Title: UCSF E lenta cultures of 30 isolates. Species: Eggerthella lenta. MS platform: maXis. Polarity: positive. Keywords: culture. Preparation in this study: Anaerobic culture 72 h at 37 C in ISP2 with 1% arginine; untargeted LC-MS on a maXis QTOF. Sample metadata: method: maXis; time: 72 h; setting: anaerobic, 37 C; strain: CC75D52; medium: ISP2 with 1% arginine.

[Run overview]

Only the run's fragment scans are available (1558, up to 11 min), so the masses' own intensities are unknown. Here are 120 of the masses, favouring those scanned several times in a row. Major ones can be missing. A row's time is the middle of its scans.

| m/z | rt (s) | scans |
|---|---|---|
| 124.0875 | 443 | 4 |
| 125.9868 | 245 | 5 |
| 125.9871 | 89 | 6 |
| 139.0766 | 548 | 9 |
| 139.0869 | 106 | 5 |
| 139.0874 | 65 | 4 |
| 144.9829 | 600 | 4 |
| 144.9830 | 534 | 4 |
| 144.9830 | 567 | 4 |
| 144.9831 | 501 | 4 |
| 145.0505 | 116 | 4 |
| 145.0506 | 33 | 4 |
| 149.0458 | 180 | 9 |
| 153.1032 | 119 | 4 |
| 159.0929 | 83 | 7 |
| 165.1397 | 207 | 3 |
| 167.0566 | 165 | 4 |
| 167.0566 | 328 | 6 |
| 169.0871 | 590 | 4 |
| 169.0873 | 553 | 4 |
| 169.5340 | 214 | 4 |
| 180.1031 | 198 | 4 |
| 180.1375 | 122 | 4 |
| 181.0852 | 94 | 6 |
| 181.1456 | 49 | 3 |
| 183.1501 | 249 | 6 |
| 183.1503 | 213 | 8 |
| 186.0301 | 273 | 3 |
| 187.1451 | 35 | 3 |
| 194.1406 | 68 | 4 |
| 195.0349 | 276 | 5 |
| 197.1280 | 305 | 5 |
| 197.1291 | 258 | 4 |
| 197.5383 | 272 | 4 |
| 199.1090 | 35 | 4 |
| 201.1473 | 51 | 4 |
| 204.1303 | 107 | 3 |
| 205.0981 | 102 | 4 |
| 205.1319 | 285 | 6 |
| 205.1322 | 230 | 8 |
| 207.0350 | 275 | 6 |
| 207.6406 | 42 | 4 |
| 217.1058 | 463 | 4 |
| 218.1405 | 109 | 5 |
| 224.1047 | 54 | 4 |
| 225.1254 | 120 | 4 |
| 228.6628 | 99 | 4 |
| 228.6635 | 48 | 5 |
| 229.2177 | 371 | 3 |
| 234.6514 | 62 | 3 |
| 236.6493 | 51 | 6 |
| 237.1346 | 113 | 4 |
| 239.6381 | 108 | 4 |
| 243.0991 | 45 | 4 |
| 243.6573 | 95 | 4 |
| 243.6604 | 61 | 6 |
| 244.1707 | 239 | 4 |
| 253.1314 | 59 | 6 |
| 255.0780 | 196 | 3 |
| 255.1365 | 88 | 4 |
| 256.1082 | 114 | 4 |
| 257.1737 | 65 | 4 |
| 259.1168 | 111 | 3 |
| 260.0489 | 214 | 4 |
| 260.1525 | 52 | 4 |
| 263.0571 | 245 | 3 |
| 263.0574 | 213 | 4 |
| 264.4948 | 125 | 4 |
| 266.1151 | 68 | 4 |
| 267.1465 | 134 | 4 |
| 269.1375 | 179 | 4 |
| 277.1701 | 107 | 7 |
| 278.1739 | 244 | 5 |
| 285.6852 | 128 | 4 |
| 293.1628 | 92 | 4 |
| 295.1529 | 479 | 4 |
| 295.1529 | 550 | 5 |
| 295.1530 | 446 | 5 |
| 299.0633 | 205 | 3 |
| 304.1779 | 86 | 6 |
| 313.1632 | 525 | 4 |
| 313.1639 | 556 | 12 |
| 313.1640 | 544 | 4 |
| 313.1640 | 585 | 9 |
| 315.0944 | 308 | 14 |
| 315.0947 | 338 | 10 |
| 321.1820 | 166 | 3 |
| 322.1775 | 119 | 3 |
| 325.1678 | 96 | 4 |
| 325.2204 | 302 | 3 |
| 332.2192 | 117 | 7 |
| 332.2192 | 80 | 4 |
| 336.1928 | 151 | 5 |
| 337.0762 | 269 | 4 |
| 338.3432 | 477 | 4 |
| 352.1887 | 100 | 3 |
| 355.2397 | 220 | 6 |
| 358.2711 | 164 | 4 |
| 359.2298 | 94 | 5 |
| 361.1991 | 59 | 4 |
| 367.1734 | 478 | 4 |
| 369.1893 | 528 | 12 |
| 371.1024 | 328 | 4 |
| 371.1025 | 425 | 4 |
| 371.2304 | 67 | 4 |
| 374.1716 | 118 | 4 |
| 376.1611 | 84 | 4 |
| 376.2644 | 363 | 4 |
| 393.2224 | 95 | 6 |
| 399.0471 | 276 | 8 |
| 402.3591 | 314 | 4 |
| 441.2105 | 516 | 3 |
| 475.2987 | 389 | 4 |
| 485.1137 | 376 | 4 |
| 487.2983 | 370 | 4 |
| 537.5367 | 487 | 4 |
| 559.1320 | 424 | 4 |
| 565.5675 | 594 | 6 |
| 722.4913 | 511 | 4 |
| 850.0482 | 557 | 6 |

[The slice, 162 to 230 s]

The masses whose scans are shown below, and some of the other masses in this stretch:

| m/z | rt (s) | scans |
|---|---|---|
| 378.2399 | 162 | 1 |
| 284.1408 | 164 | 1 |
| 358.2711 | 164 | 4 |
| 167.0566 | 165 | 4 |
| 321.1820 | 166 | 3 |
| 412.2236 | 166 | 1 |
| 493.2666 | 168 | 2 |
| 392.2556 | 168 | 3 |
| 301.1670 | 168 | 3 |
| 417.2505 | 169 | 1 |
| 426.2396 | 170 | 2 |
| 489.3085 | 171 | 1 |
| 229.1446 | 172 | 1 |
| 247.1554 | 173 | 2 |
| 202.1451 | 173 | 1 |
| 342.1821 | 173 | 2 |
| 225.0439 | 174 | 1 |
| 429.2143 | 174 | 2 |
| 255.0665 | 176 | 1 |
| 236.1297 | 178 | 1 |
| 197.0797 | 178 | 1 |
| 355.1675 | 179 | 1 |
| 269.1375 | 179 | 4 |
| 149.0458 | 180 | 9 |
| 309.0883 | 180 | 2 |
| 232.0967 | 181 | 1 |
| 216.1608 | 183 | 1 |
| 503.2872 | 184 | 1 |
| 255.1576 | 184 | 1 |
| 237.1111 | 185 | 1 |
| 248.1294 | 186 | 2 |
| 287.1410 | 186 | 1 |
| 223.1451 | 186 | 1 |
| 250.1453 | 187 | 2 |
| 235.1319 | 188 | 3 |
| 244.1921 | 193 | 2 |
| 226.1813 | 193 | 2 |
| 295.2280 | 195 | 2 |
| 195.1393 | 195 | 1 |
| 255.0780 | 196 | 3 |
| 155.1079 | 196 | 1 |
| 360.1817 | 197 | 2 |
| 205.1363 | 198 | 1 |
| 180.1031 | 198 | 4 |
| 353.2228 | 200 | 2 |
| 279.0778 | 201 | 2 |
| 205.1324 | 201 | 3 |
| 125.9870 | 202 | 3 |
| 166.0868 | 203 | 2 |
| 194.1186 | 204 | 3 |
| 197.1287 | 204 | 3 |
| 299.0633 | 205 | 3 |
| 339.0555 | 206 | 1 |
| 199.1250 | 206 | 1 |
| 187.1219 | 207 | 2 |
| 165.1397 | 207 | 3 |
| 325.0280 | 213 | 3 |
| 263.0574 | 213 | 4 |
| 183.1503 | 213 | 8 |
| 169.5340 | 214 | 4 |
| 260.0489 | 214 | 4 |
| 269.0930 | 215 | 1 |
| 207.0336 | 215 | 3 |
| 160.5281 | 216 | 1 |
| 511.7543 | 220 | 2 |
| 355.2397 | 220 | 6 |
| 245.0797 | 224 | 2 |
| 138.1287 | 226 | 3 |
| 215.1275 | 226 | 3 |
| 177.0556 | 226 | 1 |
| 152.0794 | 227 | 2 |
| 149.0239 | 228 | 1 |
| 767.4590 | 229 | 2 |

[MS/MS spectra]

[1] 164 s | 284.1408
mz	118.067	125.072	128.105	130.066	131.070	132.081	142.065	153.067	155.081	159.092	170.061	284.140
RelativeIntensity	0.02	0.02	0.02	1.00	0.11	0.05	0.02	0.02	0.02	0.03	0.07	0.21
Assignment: Level 2: cyclo(L-Trp-L-Pro) | C16H17N3O2 | [M+H]+ | O=C1NC(Cc2c[nH]c3ccccc23)C(=O)N2CCCC12 A positional isomer or stereoisomer could give the same spectrum.

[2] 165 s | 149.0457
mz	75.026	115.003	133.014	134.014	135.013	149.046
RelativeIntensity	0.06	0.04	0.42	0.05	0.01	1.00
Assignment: Best ion formula, uncertain: C5H9O5+. This scan alone may not settle the call.

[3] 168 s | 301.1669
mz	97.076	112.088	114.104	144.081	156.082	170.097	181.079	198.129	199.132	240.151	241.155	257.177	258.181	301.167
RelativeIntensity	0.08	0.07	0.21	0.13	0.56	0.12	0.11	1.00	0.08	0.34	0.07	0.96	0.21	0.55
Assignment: Elutes with scan 1, and together they fit one molecule, C16H17N3O2, as [M+H]+ there and [M+NH4]+ here. So this ion is probably C16H21N4O2+.

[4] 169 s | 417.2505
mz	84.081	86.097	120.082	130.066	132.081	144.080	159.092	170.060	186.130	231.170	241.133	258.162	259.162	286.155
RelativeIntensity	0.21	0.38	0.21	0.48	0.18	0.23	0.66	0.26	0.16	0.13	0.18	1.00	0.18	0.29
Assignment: Likely formula C22H32N4O4 ([M+H]+, ion C22H33N4O4+).
Possible structures for C22H32N4O4 [M+H]+ (probability):
- 0.14 CC(C)CC(NC(=O)C(NC(=O)C(N)Cc1c[nH]c2ccccc12)C(C)C)C(=O)O
- 0.10 CCC(C)C(NC(=O)C(NC(=O)C(N)Cc1c[nH]c2ccccc12)C(C)C)C(=O)O
- 0.76 none of these

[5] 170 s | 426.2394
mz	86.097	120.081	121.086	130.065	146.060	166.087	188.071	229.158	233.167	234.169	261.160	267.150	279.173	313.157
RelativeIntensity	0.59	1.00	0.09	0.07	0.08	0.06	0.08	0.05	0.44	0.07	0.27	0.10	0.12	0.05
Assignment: Peaks explained: 267.150 C17H19N2O+, 261.160 C15H21N2O2+, 188.071 C11H10NO2+, 146.060 C9H8NO+, 120.081 C8H10N+, 86.097 C5H12N+. Likely formula C24H31N3O4 ([M+H]+, ion C24H32N3O4+). Class: Polypeptides.
Possible structures for C24H31N3O4 [M+H]+ (probability):
- 0.25 Phe-Leu-Phe, CC(C)CC(NC(=O)C(N)Cc1ccccc1)C(=O)NC(Cc1ccccc1)C(=O)O
- 0.14 Leu-Phe-Phe, CC(C)CC(N)C(=O)NC(Cc1ccccc1)C(=O)NC(Cc1ccccc1)C(=O)O
- 0.04 Phe-Phe-Leu, CC(C)CC(NC(=O)C(Cc1ccccc1)NC(=O)C(N)Cc1ccccc1)C(=O)O
- 0.03 Phe-Ile-Phe, CCC(C)C(NC(=O)C(N)Cc1ccccc1)C(=O)NC(Cc1ccccc1)C(=O)O
- 0.54 none of these

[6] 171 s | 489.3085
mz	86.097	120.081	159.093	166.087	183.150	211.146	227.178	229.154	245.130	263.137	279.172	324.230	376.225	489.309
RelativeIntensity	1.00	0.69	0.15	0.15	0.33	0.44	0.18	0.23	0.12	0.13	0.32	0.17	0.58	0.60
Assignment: Assigned product ions: 211.146 C11H19N2O2+, 183.150 C10H19N2O+, 120.081 C8H10N+, 86.097 C5H12N+. Likely formula C26H40N4O5 ([M+H]+, ion C26H41N4O5+). Class: Polypeptides.

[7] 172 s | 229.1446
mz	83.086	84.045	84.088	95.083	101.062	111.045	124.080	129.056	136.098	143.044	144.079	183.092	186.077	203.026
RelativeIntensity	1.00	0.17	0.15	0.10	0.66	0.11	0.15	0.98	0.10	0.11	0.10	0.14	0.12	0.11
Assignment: Neutral losses: C6H10O4 to 83.086. Likely formula C12H20O4 ([M+H]+, ion C12H21O4+).
Possible structures for C12H20O4 [M+H]+ (probability):
- 0.18 1,8-dioxacyclotetradecane-2,7-dione, O=C1CCCCC(=O)OCCCCCCO1
- 0.03 6-cyclohexyloxy-6-oxohexanoic acid, O=C(O)CCCCC(=O)OC1CCCCC1
- 0.79 none of these

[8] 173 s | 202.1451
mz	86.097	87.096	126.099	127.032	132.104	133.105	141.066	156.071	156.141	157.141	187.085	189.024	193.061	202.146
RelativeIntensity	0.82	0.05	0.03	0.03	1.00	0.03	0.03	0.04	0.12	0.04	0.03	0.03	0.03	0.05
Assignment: Composition C10H20NO3+; not identified further. This scan alone may not settle the call. Some main peaks are unassigned, so the spectrum may be mixed.

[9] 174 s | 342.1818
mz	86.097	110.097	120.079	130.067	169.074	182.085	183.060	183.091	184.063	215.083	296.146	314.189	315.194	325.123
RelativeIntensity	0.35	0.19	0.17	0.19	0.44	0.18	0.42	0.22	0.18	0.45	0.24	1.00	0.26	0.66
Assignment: Composition C19H24N3O3+; not identified further. This scan alone may not settle the call.

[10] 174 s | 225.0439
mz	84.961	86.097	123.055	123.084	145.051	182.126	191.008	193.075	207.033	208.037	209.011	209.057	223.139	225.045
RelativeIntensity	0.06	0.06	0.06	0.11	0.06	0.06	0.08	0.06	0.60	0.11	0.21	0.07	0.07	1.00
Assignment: Neutral losses: H2O to 207.033.

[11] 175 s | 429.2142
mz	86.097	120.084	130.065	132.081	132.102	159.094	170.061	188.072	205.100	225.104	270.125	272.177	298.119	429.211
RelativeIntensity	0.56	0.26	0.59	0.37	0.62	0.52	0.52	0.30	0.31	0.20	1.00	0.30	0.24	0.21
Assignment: Likely formula C22H28N4O5 ([M+H]+, ion C22H29N4O5+).

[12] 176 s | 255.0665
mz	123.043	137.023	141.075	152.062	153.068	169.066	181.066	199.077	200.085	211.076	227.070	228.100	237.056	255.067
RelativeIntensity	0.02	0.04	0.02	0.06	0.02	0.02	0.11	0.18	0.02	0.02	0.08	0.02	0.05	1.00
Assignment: Likely formula C15H10O4 ([M+H]+, ion C15H11O4+).
Possible structures for C15H10O4 [M+H]+ (probability):
- 0.34 Daidzein, O=c1c(-c2ccc(O)cc2)coc2cc(O)ccc12
- 0.66 none of these

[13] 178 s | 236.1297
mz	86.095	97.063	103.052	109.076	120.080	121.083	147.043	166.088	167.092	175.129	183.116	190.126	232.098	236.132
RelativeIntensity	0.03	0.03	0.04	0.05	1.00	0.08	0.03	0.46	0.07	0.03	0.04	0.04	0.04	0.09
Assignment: Likely Phe-C4:0, CCCC(=O)NC(Cc1ccccc1)C(=O)O or a close isomer (C13H17NO3, [M+H]+). This scan alone may not settle the call.
Possible structures for C13H17NO3 [M+H]+ (probability):
- 0.48 Phe-C4:0, CCCC(=O)NC(Cc1ccccc1)C(=O)O
- 0.16 2-(2-methylpropanoylamino)-3-phenylpropanoic acid, CC(C)C(=O)NC(Cc1ccccc1)C(=O)O
- 0.36 none of these

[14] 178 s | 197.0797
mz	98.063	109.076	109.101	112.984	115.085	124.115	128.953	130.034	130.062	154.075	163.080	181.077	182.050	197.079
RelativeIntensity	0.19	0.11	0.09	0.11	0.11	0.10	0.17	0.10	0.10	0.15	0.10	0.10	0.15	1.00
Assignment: Neutral losses: HNCO to 154.075. Fragments with one fitting formula: 109.101 C8H13+.

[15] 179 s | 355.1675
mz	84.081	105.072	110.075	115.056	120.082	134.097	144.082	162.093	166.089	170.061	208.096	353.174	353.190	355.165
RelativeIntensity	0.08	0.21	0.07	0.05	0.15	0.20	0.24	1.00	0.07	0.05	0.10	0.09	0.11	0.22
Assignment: Composition C20H23N2O4+; not identified further. This scan alone may not settle the call.

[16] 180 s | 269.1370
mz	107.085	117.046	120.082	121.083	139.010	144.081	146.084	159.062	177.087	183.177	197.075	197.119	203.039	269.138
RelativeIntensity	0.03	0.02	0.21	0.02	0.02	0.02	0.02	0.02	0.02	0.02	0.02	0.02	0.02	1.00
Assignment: Fragments with one fitting formula: 144.081 C10H10N+, 107.085 C8H11+.

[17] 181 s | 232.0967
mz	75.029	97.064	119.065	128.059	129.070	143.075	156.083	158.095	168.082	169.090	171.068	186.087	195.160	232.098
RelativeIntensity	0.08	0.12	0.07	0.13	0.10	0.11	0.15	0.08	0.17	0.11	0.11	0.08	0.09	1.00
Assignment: Neutral losses: C2H2O3 to 158.095. Best ion formula, uncertain: C13H14NO3+.

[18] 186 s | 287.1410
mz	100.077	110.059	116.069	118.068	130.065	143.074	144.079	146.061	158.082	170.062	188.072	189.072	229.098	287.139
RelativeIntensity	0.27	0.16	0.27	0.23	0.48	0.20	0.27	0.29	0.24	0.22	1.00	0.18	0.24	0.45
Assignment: Fragments: 188.072 C11H10NO2+, 130.065 C9H8N+. Likely formula C16H18N2O3 ([M+H]+, ion C16H19N2O3+).
Possible structures for C16H18N2O3 [M+H]+ (probability):
- 0.49 CC(=O)C=C(C)NC(Cc1c[nH]c2ccccc12)C(=O)O
- 0.51 none of these

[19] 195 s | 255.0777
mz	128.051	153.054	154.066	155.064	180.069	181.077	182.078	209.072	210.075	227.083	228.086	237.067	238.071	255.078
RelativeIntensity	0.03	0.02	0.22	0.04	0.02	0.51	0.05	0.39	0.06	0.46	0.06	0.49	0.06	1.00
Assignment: Peaks explained: 237.067 C14H9N2O2+, 181.077 C12H9N2+. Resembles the [M+H]+ spectrum of 3-(9H-pyrido(3,4-b)indol-1-yl)propanoic acid (O=C(O)CCc1nccc2c1[nH]c1ccccc12, m/z 241.0972); the precursor differs by +O -H2. Ion C14H11N2O3+, neutral C14H10N2O3. The formula is firmer than the structure.

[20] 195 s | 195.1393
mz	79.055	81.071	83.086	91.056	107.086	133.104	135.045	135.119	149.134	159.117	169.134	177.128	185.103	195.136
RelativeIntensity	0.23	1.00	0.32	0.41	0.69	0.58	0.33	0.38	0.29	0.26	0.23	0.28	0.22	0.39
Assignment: Neutral losses: H2O to 177.128, 2 H2O to 159.117, CH2O2 to 149.134. Best ion formula, uncertain: C12H19O2+.

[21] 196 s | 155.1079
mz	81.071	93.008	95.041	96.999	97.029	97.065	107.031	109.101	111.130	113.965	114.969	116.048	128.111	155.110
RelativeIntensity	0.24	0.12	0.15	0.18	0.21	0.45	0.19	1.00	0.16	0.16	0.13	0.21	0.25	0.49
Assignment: Fragments with one fitting formula: 109.101 C8H13+, 97.065 C6H9O+, 97.029 C5H5O2+, 81.071 C6H9+. Candidate ion formulas, none certain: C9H15O2+ 0.48.

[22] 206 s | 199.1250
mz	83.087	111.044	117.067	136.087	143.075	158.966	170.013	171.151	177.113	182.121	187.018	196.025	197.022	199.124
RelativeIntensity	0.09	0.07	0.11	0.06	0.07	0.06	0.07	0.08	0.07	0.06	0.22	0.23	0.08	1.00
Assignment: Unassigned.

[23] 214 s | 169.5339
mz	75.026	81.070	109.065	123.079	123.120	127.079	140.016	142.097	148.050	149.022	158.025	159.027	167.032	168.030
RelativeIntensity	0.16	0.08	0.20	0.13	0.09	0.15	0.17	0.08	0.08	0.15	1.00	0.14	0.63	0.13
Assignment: Unassigned.

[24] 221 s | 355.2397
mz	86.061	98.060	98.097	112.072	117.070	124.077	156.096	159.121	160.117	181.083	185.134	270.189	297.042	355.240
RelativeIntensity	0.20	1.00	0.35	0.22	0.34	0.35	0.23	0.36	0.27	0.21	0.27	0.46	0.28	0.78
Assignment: Best ion formula, uncertain: C22H31N2O2+. This scan alone may not settle the call. Some main peaks are unassigned, so the spectrum may be mixed.

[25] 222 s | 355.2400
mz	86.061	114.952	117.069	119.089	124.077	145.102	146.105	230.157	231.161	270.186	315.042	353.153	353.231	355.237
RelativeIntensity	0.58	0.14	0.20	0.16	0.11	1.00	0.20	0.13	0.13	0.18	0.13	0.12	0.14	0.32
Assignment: Best ion formula, uncertain: C22H31N2O2+. This scan alone may not settle the call.

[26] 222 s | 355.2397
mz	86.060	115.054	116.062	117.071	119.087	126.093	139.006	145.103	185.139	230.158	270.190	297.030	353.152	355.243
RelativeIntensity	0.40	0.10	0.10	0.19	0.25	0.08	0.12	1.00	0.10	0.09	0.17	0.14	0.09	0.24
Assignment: Fragment formulas: 119.087 C9H11+, 117.071 C9H9+, 86.060 C4H8NO+. Best ion formula, uncertain: C22H31N2O2+. Some main peaks are unassigned, so the spectrum may be mixed.

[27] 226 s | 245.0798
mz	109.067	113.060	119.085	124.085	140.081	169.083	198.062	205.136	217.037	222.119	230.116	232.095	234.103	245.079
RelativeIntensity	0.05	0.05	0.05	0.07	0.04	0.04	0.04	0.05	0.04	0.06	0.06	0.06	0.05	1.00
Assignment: Best ion formula, uncertain: C12H14NaO4+. This scan alone may not settle the call.

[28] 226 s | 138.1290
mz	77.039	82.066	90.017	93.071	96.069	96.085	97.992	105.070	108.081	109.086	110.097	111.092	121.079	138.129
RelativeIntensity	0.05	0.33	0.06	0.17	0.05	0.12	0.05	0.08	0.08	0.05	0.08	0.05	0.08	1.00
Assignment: Neutral losses: C2H4 to 110.097, C2H7N to 93.071, C4H8 to 82.066. Composition C9H16N+; not identified further. This scan alone may not settle the call.

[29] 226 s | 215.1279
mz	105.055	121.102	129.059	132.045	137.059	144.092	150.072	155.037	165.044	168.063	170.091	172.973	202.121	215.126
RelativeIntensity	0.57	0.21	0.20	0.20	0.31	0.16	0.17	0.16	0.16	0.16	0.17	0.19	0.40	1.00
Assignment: Fragments with one fitting formula: 121.102 C9H13+, 105.055 C4H9O3+.

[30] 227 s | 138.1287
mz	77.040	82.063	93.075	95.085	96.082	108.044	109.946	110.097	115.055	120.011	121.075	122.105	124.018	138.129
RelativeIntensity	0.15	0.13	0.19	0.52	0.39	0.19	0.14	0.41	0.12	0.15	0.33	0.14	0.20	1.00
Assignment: Neutral losses: C2H4 to 110.097, C3H6 to 96.082. Best ion formula, uncertain: C9H16N+. Possibly formed in the source.

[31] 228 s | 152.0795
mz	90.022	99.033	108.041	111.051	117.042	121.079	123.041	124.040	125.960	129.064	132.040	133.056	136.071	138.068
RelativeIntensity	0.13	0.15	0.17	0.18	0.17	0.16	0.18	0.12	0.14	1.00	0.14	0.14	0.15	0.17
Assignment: Neutral losses: H2O + NH3 to 117.042.

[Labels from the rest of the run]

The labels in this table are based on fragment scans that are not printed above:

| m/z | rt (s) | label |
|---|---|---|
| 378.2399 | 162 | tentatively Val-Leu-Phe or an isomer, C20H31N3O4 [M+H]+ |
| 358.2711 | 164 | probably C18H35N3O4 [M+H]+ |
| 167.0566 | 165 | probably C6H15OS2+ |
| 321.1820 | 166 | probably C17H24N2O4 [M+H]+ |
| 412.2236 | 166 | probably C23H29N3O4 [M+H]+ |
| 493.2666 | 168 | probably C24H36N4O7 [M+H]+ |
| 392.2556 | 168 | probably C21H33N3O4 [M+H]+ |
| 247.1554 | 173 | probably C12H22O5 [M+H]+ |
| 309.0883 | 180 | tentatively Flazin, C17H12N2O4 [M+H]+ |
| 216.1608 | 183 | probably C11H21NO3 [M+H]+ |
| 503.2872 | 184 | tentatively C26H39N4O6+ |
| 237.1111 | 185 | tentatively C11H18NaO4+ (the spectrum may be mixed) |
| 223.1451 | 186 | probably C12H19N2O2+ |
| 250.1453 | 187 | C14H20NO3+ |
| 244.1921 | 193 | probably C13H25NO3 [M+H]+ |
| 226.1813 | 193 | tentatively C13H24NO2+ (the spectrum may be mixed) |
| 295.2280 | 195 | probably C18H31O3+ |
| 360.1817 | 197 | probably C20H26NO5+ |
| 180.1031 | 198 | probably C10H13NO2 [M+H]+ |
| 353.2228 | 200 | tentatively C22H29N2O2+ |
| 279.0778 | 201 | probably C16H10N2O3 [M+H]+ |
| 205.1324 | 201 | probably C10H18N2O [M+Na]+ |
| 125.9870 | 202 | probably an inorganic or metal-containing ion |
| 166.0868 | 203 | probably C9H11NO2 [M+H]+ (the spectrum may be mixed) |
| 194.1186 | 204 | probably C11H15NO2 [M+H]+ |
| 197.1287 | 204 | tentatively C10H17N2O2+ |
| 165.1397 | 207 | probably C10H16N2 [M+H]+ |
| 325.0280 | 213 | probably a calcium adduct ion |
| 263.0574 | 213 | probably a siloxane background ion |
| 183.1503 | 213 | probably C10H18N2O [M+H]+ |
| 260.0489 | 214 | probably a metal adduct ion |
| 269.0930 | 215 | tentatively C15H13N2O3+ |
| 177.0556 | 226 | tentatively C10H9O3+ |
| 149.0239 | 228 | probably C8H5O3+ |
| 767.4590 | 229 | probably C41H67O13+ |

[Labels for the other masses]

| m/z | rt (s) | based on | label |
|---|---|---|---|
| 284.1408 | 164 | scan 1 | putatively cyclo(L-Trp-L-Pro), C16H17N3O2 [M+H]+ |
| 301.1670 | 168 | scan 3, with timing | probably [M+NH4]+ of the molecule that gives 284.1408 (putatively cyclo(L-Trp-L-Pro)) |
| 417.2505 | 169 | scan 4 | probably C22H32N4O4 [M+H]+ |
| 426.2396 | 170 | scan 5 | probably C24H31N3O4 [M+H]+ |
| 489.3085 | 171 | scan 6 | probably C26H40N4O5 [M+H]+ |
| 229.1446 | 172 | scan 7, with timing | probably [M+H-H2O]+ of the molecule that gives 247.1554 (C12H22O5) |
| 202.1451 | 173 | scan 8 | probably C10H20NO3+ (the spectrum may be mixed) |
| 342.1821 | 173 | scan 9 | probably C19H24N3O3+ |
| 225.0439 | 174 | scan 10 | unknown |
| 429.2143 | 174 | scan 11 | probably C22H28N4O5 [M+H]+ |
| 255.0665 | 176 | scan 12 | probably C15H10O4 [M+H]+ |
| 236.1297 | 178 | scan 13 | likely Phe-C4:0 or an isomer, C13H17NO3 [M+H]+ |
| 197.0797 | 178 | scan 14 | unknown |
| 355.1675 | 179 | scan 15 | probably C20H23N2O4+ |
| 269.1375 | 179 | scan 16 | unknown |
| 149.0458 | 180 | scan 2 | tentatively C5H9O5+ |
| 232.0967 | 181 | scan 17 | tentatively C13H14NO3+ |
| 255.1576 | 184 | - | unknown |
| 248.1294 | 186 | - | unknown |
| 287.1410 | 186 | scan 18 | probably C16H18N2O3 [M+H]+ |
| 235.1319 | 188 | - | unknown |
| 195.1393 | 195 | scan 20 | tentatively C12H19O2+ |
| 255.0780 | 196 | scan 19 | probably C14H10N2O3 [M+H]+ |
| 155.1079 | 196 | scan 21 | unknown |
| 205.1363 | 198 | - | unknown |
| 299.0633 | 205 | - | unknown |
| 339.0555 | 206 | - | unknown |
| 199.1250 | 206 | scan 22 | unknown |
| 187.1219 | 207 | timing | probably [M+Na]+ of the molecule that gives 165.1397 (C10H16N2) |
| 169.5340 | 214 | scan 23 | unknown |
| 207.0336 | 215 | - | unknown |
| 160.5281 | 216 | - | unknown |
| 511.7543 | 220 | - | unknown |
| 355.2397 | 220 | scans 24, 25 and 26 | tentatively C22H31N2O2+ (the spectrum may be mixed) |
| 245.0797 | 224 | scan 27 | tentatively C12H14NaO4+ |
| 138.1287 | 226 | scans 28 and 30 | probably C9H16N+ |
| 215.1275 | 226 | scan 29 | unknown |
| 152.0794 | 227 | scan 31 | unknown |

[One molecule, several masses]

- At 164 s, 2 masses probably come from one molecule, putatively cyclo(L-Trp-L-Pro) (C16H17N3O2): 284.1408 [M+H]+ and 301.1670 [M+NH4]+.
- At 173 s, 2 masses probably come from one molecule, C12H22O5: 247.1554 [M+H]+ and 229.1446 [M+H-H2O]+.
- At 207 s, 2 masses probably come from one molecule, C10H16N2: 165.1397 [M+H]+ and 187.1219 [M+Na]+.